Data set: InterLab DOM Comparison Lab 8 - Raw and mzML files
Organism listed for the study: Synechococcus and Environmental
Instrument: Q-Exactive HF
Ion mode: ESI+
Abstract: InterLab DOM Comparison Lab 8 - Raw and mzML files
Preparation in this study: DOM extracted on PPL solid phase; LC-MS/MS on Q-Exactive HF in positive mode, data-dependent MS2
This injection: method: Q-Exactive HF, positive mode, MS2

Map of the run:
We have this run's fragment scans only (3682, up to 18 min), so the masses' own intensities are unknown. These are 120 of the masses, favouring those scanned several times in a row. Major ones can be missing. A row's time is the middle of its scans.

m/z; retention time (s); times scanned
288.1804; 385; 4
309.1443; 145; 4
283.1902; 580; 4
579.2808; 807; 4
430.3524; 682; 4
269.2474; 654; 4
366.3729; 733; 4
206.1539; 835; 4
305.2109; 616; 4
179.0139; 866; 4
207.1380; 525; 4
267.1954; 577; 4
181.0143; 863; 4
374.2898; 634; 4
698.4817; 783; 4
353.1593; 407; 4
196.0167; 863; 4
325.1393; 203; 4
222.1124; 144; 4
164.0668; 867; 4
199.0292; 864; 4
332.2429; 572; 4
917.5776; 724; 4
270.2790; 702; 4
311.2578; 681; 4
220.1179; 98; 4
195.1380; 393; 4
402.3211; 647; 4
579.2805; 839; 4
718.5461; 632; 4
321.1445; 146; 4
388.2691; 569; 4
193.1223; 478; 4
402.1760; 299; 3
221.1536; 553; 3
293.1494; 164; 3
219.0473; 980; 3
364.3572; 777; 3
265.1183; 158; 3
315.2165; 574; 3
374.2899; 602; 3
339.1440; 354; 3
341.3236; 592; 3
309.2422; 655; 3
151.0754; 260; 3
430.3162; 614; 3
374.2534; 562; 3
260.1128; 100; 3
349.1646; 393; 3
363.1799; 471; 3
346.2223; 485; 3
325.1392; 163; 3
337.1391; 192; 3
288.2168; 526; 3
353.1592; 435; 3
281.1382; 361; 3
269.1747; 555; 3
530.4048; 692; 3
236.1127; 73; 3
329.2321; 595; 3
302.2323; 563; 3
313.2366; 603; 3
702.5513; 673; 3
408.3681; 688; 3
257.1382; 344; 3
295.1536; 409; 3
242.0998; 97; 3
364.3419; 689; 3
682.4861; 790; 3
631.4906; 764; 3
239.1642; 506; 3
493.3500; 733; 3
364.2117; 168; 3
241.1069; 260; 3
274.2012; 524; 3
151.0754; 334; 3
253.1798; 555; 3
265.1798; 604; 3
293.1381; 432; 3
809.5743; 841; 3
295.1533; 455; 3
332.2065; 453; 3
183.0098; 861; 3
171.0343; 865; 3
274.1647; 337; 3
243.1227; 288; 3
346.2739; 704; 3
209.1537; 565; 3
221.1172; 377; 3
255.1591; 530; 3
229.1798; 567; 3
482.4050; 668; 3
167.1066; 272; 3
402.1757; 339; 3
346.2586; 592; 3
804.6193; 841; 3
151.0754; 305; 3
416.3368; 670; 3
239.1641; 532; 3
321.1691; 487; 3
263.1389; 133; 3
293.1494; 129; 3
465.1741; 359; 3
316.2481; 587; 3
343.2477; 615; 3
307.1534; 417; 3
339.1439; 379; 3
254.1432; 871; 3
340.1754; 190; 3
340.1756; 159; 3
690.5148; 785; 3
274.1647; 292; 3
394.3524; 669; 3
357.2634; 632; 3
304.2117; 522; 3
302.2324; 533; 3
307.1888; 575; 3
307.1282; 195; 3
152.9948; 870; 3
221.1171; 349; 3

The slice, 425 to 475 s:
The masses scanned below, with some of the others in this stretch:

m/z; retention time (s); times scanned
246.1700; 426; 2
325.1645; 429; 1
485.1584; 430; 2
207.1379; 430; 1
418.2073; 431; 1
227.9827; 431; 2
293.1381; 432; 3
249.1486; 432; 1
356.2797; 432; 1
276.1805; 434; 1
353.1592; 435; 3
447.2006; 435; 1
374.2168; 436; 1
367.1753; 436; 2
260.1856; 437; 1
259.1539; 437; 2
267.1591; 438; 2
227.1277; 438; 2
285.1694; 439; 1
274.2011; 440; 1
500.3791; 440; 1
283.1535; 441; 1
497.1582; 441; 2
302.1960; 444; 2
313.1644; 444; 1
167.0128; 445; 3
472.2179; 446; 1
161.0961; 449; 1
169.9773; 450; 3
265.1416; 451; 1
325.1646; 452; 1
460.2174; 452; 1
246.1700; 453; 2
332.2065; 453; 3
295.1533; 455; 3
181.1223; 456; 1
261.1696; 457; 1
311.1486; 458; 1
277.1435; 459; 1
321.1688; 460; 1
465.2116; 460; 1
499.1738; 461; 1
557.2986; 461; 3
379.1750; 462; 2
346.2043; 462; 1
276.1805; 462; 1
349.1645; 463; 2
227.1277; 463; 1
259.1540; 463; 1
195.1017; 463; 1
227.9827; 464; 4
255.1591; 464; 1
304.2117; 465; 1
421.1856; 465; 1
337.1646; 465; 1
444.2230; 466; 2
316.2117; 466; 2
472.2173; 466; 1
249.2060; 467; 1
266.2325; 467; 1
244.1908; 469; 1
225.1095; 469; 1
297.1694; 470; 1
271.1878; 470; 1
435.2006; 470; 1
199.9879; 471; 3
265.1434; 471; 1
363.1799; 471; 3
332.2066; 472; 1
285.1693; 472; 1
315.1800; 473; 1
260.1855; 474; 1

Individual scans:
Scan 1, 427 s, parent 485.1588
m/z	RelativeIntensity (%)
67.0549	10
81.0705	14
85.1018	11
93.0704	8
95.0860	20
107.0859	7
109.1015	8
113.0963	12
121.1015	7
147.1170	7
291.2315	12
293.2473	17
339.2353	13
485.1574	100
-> Low-mass fragments fit 147.1170 C11H15+, 121.1015 C9H13+, 113.0963 C7H13O+, 109.1015 C8H13+, 107.0859 C8H11+, 95.0860 C7H11+, 93.0704 C7H9+, 85.1018 C6H13+, 81.0705 C6H9+.

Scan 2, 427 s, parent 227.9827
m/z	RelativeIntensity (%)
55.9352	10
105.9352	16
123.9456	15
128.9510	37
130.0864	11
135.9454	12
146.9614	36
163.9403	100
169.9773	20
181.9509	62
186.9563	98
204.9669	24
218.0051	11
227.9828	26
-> Reads as inorganic or metal-containing ion. Confidence 0.80.

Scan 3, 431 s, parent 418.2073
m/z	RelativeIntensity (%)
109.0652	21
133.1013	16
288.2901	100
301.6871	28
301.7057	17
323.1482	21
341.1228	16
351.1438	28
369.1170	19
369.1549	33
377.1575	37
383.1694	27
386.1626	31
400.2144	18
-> Low-mass fragments fit 133.1013 C10H13+, 109.0652 C7H9O+.

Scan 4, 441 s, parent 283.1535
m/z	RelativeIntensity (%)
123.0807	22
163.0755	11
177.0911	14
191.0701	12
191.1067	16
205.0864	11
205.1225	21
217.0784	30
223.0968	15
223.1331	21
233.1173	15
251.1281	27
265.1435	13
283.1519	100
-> Mass differences fit H2O to 265.1435, CH4O to 251.1281, C2H4O2 to 223.1331. Low-mass fragments fit 123.0807 C8H11O+.

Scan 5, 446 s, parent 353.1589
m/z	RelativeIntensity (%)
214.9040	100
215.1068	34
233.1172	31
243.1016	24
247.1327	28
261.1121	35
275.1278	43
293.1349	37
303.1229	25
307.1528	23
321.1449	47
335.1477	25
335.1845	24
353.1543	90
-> Not annotated.

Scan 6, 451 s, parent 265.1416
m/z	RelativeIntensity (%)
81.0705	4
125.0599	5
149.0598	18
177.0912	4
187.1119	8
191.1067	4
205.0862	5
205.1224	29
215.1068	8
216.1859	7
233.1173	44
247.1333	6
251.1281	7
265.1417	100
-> Ion formula probably C13H22NaO4+. This ion alone may not settle the call.

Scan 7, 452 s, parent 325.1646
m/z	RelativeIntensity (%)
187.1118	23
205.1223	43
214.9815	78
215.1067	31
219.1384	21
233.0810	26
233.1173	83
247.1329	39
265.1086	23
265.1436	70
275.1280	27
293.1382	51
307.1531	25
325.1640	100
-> Likely formula C17H24O6 ([M+H]+, ion C17H25O6+). Confidence 0.83.
Peak formulas, by exact mass: 325.1640 = C17H25O6+ precursor | 293.1382 = C16H21O5+ loss of CH4O | 275.1280 = C16H19O4+ | 265.1436 = C15H21O4+ loss of C2H4O2 | 265.1086 = C14H17O5+ loss of C3H8O | 247.1329 = C15H19O3+ loss of C2H6O3 | 233.1173 = C14H17O3+ loss of C3H8O3 | 219.1384 = C14H19O2+ | 215.1067 = C14H15O2+ | 205.1223 = C13H17O2+ | 187.1118 = C13H15O+

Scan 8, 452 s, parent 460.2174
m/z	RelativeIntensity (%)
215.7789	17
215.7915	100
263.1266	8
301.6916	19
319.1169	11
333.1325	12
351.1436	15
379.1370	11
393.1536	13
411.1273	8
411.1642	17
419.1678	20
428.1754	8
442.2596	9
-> Ion formula probably C21H34NO10+. This ion alone may not settle the call. Much of the strong signal is not assigned to this ion.

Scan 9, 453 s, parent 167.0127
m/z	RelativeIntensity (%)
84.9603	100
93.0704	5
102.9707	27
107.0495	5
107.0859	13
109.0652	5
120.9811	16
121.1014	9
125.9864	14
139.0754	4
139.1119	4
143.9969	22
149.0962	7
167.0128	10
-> Reads as inorganic or metal-containing ion. Confidence 0.80.

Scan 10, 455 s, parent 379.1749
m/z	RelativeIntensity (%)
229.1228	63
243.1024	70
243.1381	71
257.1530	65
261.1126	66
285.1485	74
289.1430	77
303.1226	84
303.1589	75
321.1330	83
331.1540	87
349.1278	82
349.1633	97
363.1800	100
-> Likely formula C20H26O7 ([M+H]+, ion C20H27O7+). Confidence 0.86.
Peak formulas, by exact mass: 331.1540 = C19H23O5+ loss of CH4O2 | 321.1330 = C17H21O6+ loss of C3H6O | 303.1589 = C18H23O4+ loss of C2H4O3 | 303.1226 = C17H19O5+ loss of C3H8O2 | 285.1485 = C18H21O3+ loss of C2H6O4 | 261.1126 = C15H17O4+ | 243.1381 = C16H19O2+ | 243.1024 = C15H15O3+ | 229.1228 = C15H17O2+

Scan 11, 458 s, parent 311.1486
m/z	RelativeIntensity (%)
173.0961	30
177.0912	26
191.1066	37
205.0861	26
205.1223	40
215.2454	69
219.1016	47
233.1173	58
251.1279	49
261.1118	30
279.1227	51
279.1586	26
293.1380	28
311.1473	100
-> Mass differences fit H2O to 293.1380, CH4O to 279.1227, C2H4O2 to 251.1279. Low-mass fragments fit 173.0961 C12H13O+.

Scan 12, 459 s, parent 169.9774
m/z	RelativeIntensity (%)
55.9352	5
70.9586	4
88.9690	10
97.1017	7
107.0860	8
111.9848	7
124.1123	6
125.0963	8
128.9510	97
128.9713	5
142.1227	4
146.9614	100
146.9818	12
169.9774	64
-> Reads as inorganic or metal-containing ion. Confidence 0.80.

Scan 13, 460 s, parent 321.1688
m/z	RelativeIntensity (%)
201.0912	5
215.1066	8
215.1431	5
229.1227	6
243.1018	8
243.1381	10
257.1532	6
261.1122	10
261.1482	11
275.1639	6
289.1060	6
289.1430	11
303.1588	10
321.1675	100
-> Mass differences fit H2O to 303.1588, CH4O to 289.1430, CH2O2 to 275.1639, C2H4O2 to 261.1482.

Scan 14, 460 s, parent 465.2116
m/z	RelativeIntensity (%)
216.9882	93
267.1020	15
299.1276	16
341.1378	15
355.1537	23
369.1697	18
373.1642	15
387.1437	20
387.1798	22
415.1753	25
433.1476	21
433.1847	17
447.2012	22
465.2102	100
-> Likely formula C24H32O9 ([M+H]+, ion C24H33O9+). Confidence 0.85.
Peak formulas, by exact mass: 465.2102 = C24H33O9+ precursor | 447.2012 = C24H31O8+ loss of H2O | 415.1753 = C23H27O7+ | 387.1437 = C21H23O7+ | 373.1642 = C21H25O6+ loss of C3H8O3 | 369.1697 = C22H25O5+ | 355.1537 = C21H23O5+ | 299.1276 = C18H19O4+

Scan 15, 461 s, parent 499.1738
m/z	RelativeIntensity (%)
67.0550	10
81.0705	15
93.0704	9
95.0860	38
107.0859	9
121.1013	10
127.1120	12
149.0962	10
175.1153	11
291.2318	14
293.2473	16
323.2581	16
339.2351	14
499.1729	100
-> Low-mass fragments fit 149.0962 C10H13O+, 127.1120 C8H15O+, 121.1013 C9H13+, 107.0859 C8H11+, 95.0860 C7H11+, 93.0704 C7H9+, 81.0705 C6H9+.

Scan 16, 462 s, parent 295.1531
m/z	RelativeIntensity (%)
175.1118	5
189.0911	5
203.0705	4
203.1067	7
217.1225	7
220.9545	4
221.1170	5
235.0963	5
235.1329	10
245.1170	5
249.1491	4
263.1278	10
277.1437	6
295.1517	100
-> Mass differences fit H2O to 277.1437, CH4O to 263.1278, CH2O2 to 249.1491, C2H4O2 to 235.1329. Tentative formulas, best first: C16H23O5+, score 0.85. Top candidate: [M+H]+ of C16H22O5. Under C16H23O5+: assigned product ions: 277.1437 C16H21O4+, 263.1278 C15H19O4+, 249.1491 C15H21O3+, 245.1170 C15H17O3+, 235.1329 C14H19O3+, 235.0963 C13H15O4+, 221.1170 C13H17O3+, 217.1225 C14H17O2+, 203.1067 C13H15O2+, 189.0911 C12H13O2+, 175.1118 C12H15O+.

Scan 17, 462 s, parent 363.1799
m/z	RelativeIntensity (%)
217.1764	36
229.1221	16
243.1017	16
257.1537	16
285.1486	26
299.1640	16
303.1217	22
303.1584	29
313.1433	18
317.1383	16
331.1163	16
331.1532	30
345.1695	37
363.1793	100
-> Likely formula C20H26O6 ([M+H]+, ion C20H27O6+). Confidence 0.84.
Peak formulas, by exact mass: 363.1793 = C20H27O6+ precursor | 345.1695 = C20H25O5+ loss of H2O | 317.1383 = C18H21O5+ loss of C2H6O | 313.1433 = C19H21O4+ | 299.1640 = C19H23O3+ loss of CH2O2 + H2O | 285.1486 = C18H21O3+ loss of C2H6O3 | 257.1537 = C17H21O2+ | 243.1017 = C15H15O3+ | 229.1221 = C15H17O2+

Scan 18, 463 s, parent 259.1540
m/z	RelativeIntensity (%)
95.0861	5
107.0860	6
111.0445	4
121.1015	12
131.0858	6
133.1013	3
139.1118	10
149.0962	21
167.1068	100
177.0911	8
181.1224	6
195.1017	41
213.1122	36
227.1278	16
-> Tentatively dimethyl 4-oxoundecanedioate, COC(=O)CCCCCCC(=O)CCC(=O)OC or a related isomer (C13H22O5, [M+H]+). Confidence 0.51.
Peak formulas, by exact mass: 227.1278 = C12H19O4+ loss of CH4O | 213.1122 = C11H17O4+ loss of C2H6O | 195.1017 = C11H15O3+ | 181.1224 = C11H17O2+ loss of C2H6O3 | 177.0911 = C11H13O2+ | 167.1068 = C10H15O2+ loss of C3H8O3 | 149.0962 = C10H13O+ | 139.1118 = C9H15O+ | 131.0858 = C10H11+ | 121.1015 = C9H13+ | 111.0445 = C6H7O2+ | 107.0860 = C8H11+ | 95.0861 = C7H11+
Possible structures for C13H22O5 [M+H]+ (probability): dimethyl 4-oxoundecanedioate, COC(=O)CCCCCCC(=O)CCC(=O)OC, p=14% | something else, p=86%

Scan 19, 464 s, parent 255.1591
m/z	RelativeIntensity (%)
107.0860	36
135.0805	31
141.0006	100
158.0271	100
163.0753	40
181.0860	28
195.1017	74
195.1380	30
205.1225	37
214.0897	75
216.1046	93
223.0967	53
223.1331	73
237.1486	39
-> Likely formula C14H22O4 ([M+H]+, ion C14H23O4+). Confidence 0.78.
Peak formulas, by exact mass: 237.1486 = C14H21O3+ loss of H2O | 223.1331 = C13H19O3+ loss of CH4O | 205.1225 = C13H17O2+ | 195.1380 = C12H19O2+ loss of C2H4O2 | 195.1017 = C11H15O3+ loss of C3H8O | 181.0860 = C10H13O3+ loss of C4H10O | 135.0805 = C9H11O+ | 107.0860 = C8H11+

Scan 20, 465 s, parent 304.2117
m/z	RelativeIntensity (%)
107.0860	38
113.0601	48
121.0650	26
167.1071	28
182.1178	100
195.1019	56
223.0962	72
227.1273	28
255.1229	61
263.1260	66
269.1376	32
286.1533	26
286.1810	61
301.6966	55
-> Ion formula C15H30NO5+; adduct and structure open. This scan alone may not settle the call.

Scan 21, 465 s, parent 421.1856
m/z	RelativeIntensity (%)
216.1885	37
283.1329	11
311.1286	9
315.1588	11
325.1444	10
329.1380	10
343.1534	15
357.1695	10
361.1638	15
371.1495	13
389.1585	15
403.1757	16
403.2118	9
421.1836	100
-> Mass differences fit H2O to 403.1757, CH2O2 + H2O to 357.1695.

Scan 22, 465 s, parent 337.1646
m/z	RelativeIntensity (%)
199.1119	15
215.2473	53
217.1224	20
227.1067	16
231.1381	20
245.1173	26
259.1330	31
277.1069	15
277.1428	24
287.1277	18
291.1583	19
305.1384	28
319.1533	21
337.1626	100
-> Mass differences fit CH4O to 305.1384.

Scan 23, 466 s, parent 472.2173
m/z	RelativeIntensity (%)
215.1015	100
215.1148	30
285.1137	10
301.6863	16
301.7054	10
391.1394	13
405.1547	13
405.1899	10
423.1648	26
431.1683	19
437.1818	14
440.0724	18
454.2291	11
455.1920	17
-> Ion formula probably C22H34NO10+. The call may need more than this one scan. Much of the strong signal is not assigned to this ion.

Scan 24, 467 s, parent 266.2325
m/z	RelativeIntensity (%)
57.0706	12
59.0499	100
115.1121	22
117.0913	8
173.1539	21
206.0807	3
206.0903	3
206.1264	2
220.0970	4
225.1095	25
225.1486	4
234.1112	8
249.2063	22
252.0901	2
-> Tentatively Tri(propylene glycol) butyl ether, CCCCOCC(C)OCC(C)OCC(C)O or a related isomer (C13H28O4, [M+NH4]+). Confidence 0.54.
Peak formulas, by exact mass: 249.2063 = C13H29O4+ loss of NH3 | 173.1539 = C10H21O2+ | 117.0913 = C6H13O2+ | 115.1121 = C7H15O+ | 59.0499 = C3H7O+ | 57.0706 = C4H9+
Possible structures for C13H28O4 [M+NH4]+ (probability): Tri(propylene glycol) butyl ether, CCCCOCC(C)OCC(C)OCC(C)O, p=36% | 3-[3-(3-butoxypropoxy)propoxy]propan-1-ol, CCCCOCCCOCCCOCCCO, p=14% | something else, p=50%

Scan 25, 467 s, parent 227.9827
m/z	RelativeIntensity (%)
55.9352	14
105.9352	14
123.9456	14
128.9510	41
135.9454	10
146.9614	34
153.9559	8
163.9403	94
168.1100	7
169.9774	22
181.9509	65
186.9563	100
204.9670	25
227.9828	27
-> Reads as inorganic or metal-containing ion. Confidence 0.80.

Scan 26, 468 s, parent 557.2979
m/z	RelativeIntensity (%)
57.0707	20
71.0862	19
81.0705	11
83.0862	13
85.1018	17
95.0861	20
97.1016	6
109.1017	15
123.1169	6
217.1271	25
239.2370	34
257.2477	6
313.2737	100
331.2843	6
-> Probably SQMG 16:0, C25H48O11S, as [M+H]+. Confidence 0.72.
Peak formulas, by exact mass: 331.2843 = C19H39O4+ | 313.2737 = C19H37O3+ | 257.2477 = C16H33O2+ | 239.2370 = C16H31O+ | 217.1271 = C11H21O2S+ | 123.1169 = C9H15+ | 109.1017 = C8H13+ | 97.1016 = C7H13+ | 95.0861 = C7H11+ | 85.1018 = C6H13+ | 83.0862 = C6H11+ | 81.0705 = C6H9+ | 71.0862 = C5H11+ | 57.0707 = C4H9+

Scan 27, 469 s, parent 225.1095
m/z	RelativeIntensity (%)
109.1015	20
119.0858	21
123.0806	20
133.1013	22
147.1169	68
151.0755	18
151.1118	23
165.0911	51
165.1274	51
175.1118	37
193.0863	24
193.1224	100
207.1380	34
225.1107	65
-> Likely formula C10H18O4 ([M+Na]+, ion C10H18NaO4+).

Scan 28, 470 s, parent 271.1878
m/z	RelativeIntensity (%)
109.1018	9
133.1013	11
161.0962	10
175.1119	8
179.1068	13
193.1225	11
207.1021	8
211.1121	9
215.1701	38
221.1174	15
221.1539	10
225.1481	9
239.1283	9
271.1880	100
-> Elutes with scan 24, and together they fit one molecule, C13H28O4, as [M+NH4]+ there and [M+Na]+ here. That would make the ion C13H28NaO4+.

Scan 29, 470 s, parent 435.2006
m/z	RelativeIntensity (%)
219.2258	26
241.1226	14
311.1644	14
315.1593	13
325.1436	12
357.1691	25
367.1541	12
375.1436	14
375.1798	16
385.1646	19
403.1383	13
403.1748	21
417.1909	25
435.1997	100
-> Ion formula probably C23H31O8+. Confidence 0.72.
Peak formulas, by exact mass: 435.1997 = C23H31O8+ precursor | 417.1909 = C23H29O7+ loss of H2O | 403.1748 = C22H27O7+ loss of CH4O | 385.1646 = C22H25O6+ | 375.1798 = C21H27O6+ loss of C2H4O2 | 375.1436 = C20H23O7+ loss of C3H8O | 367.1541 = C22H23O5+ | 325.1436 = C20H21O4+ | 315.1593 = C19H23O4+ | 311.1644 = C20H23O3+ | 241.1226 = C16H17O2+

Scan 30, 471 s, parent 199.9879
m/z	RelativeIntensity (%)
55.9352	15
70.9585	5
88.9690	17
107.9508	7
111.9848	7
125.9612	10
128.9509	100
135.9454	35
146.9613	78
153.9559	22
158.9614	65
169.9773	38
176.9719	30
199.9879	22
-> Reads as inorganic or metal-containing ion. Confidence 0.80.

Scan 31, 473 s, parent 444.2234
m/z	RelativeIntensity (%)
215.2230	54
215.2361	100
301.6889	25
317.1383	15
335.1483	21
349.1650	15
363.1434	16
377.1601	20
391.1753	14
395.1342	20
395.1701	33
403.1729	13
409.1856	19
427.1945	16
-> Likely calcium adduct ion: CaC18H39NO7Na+. Confidence 0.52.

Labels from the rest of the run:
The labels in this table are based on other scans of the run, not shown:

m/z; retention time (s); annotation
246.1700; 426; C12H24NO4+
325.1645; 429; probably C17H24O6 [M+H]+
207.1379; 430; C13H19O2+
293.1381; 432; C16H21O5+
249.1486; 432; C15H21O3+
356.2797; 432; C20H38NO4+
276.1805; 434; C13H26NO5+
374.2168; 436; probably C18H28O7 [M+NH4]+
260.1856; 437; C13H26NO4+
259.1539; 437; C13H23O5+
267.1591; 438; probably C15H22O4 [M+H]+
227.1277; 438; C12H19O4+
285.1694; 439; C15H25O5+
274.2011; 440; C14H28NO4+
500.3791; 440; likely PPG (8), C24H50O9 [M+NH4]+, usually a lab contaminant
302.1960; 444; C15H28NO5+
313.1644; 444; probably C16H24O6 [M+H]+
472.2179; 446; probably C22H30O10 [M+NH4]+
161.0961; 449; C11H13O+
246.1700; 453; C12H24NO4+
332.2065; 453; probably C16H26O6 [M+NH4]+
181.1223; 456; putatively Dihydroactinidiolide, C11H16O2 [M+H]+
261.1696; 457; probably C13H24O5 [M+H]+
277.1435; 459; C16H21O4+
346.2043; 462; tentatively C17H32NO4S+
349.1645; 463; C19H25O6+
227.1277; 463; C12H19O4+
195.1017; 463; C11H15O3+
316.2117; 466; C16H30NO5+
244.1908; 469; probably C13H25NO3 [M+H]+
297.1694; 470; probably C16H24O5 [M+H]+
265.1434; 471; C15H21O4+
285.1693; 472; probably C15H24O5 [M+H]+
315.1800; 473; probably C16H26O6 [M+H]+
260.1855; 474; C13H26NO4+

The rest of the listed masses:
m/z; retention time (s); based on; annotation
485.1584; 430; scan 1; unassigned
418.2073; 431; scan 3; unassigned
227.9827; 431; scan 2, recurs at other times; probably an inorganic or metal-containing ion (perhaps background, or a peak's tail)
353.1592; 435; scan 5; unassigned
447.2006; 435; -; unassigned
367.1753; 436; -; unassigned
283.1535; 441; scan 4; unassigned
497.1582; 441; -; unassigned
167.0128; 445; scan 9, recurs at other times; probably an inorganic or metal-containing ion (perhaps background, or a peak's tail)
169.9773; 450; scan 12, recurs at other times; probably an inorganic or metal-containing ion (perhaps background, or a peak's tail)
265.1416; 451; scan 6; tentatively C13H22NaO4+
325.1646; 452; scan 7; probably C17H24O6 [M+H]+
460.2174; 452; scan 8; tentatively C21H34NO10+ (the spectrum may be mixed)
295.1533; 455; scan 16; unassigned
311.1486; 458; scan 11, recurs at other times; unassigned (perhaps background, or a peak's tail)
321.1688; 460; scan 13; unassigned
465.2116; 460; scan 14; probably C24H32O9 [M+H]+
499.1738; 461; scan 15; unassigned
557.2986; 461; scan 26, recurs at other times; likely SQMG 16:0, C25H48O11S [M+H]+ (perhaps background, or a peak's tail)
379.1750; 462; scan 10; probably C20H26O7 [M+H]+
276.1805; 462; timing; probably [M+NH4]+ of the molecule that gives 259.1540 (tentatively dimethyl 4-oxoundecanedioate or an isomer)
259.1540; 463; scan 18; tentatively dimethyl 4-oxoundecanedioate or an isomer, C13H22O5 [M+H]+
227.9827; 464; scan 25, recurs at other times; probably an inorganic or metal-containing ion (perhaps background, or a peak's tail)
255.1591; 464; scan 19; probably C14H22O4 [M+H]+
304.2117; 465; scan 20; probably C15H30NO5+
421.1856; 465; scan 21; unassigned
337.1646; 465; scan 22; unassigned
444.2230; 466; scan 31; probably a calcium adduct ion
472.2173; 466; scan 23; tentatively C22H34NO10+ (the spectrum may be mixed)
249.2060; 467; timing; probably [M+H]+ of the molecule that gives 266.2325 (tentatively Tri(propylene glycol) butyl ether or an isomer), usually a lab contaminant
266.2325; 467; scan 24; tentatively Tri(propylene glycol) butyl ether or an isomer, C13H28O4 [M+NH4]+, usually a lab contaminant
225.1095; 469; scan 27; probably C10H18O4 [M+Na]+
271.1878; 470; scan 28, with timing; probably [M+Na]+ of the molecule that gives 266.2325 (tentatively Tri(propylene glycol) butyl ether or an isomer), usually a lab contaminant
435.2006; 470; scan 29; tentatively C23H31O8+
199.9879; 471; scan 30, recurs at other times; probably an inorganic or metal-containing ion (perhaps background, or a peak's tail)
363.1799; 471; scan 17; probably C20H26O6 [M+H]+
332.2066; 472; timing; probably [M+NH4]+ of the molecule that gives 315.1800 (C16H26O6)

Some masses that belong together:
- At 463 s, 2 masses probably come from one molecule, tentatively dimethyl 4-oxoundecanedioate or an isomer (C13H22O5): 259.1540 [M+H]+ and 276.1805 [M+NH4]+.
- At 467 s, 3 masses probably come from one molecule, tentatively Tri(propylene glycol) butyl ether or an isomer (C13H28O4), usually a lab contaminant: 266.2325 [M+NH4]+, 249.2060 [M+H]+ and 271.1878 [M+Na]+.
- At 473 s, 2 masses probably come from one molecule, C16H26O6: 315.1800 [M+H]+ and 332.2066 [M+NH4]+.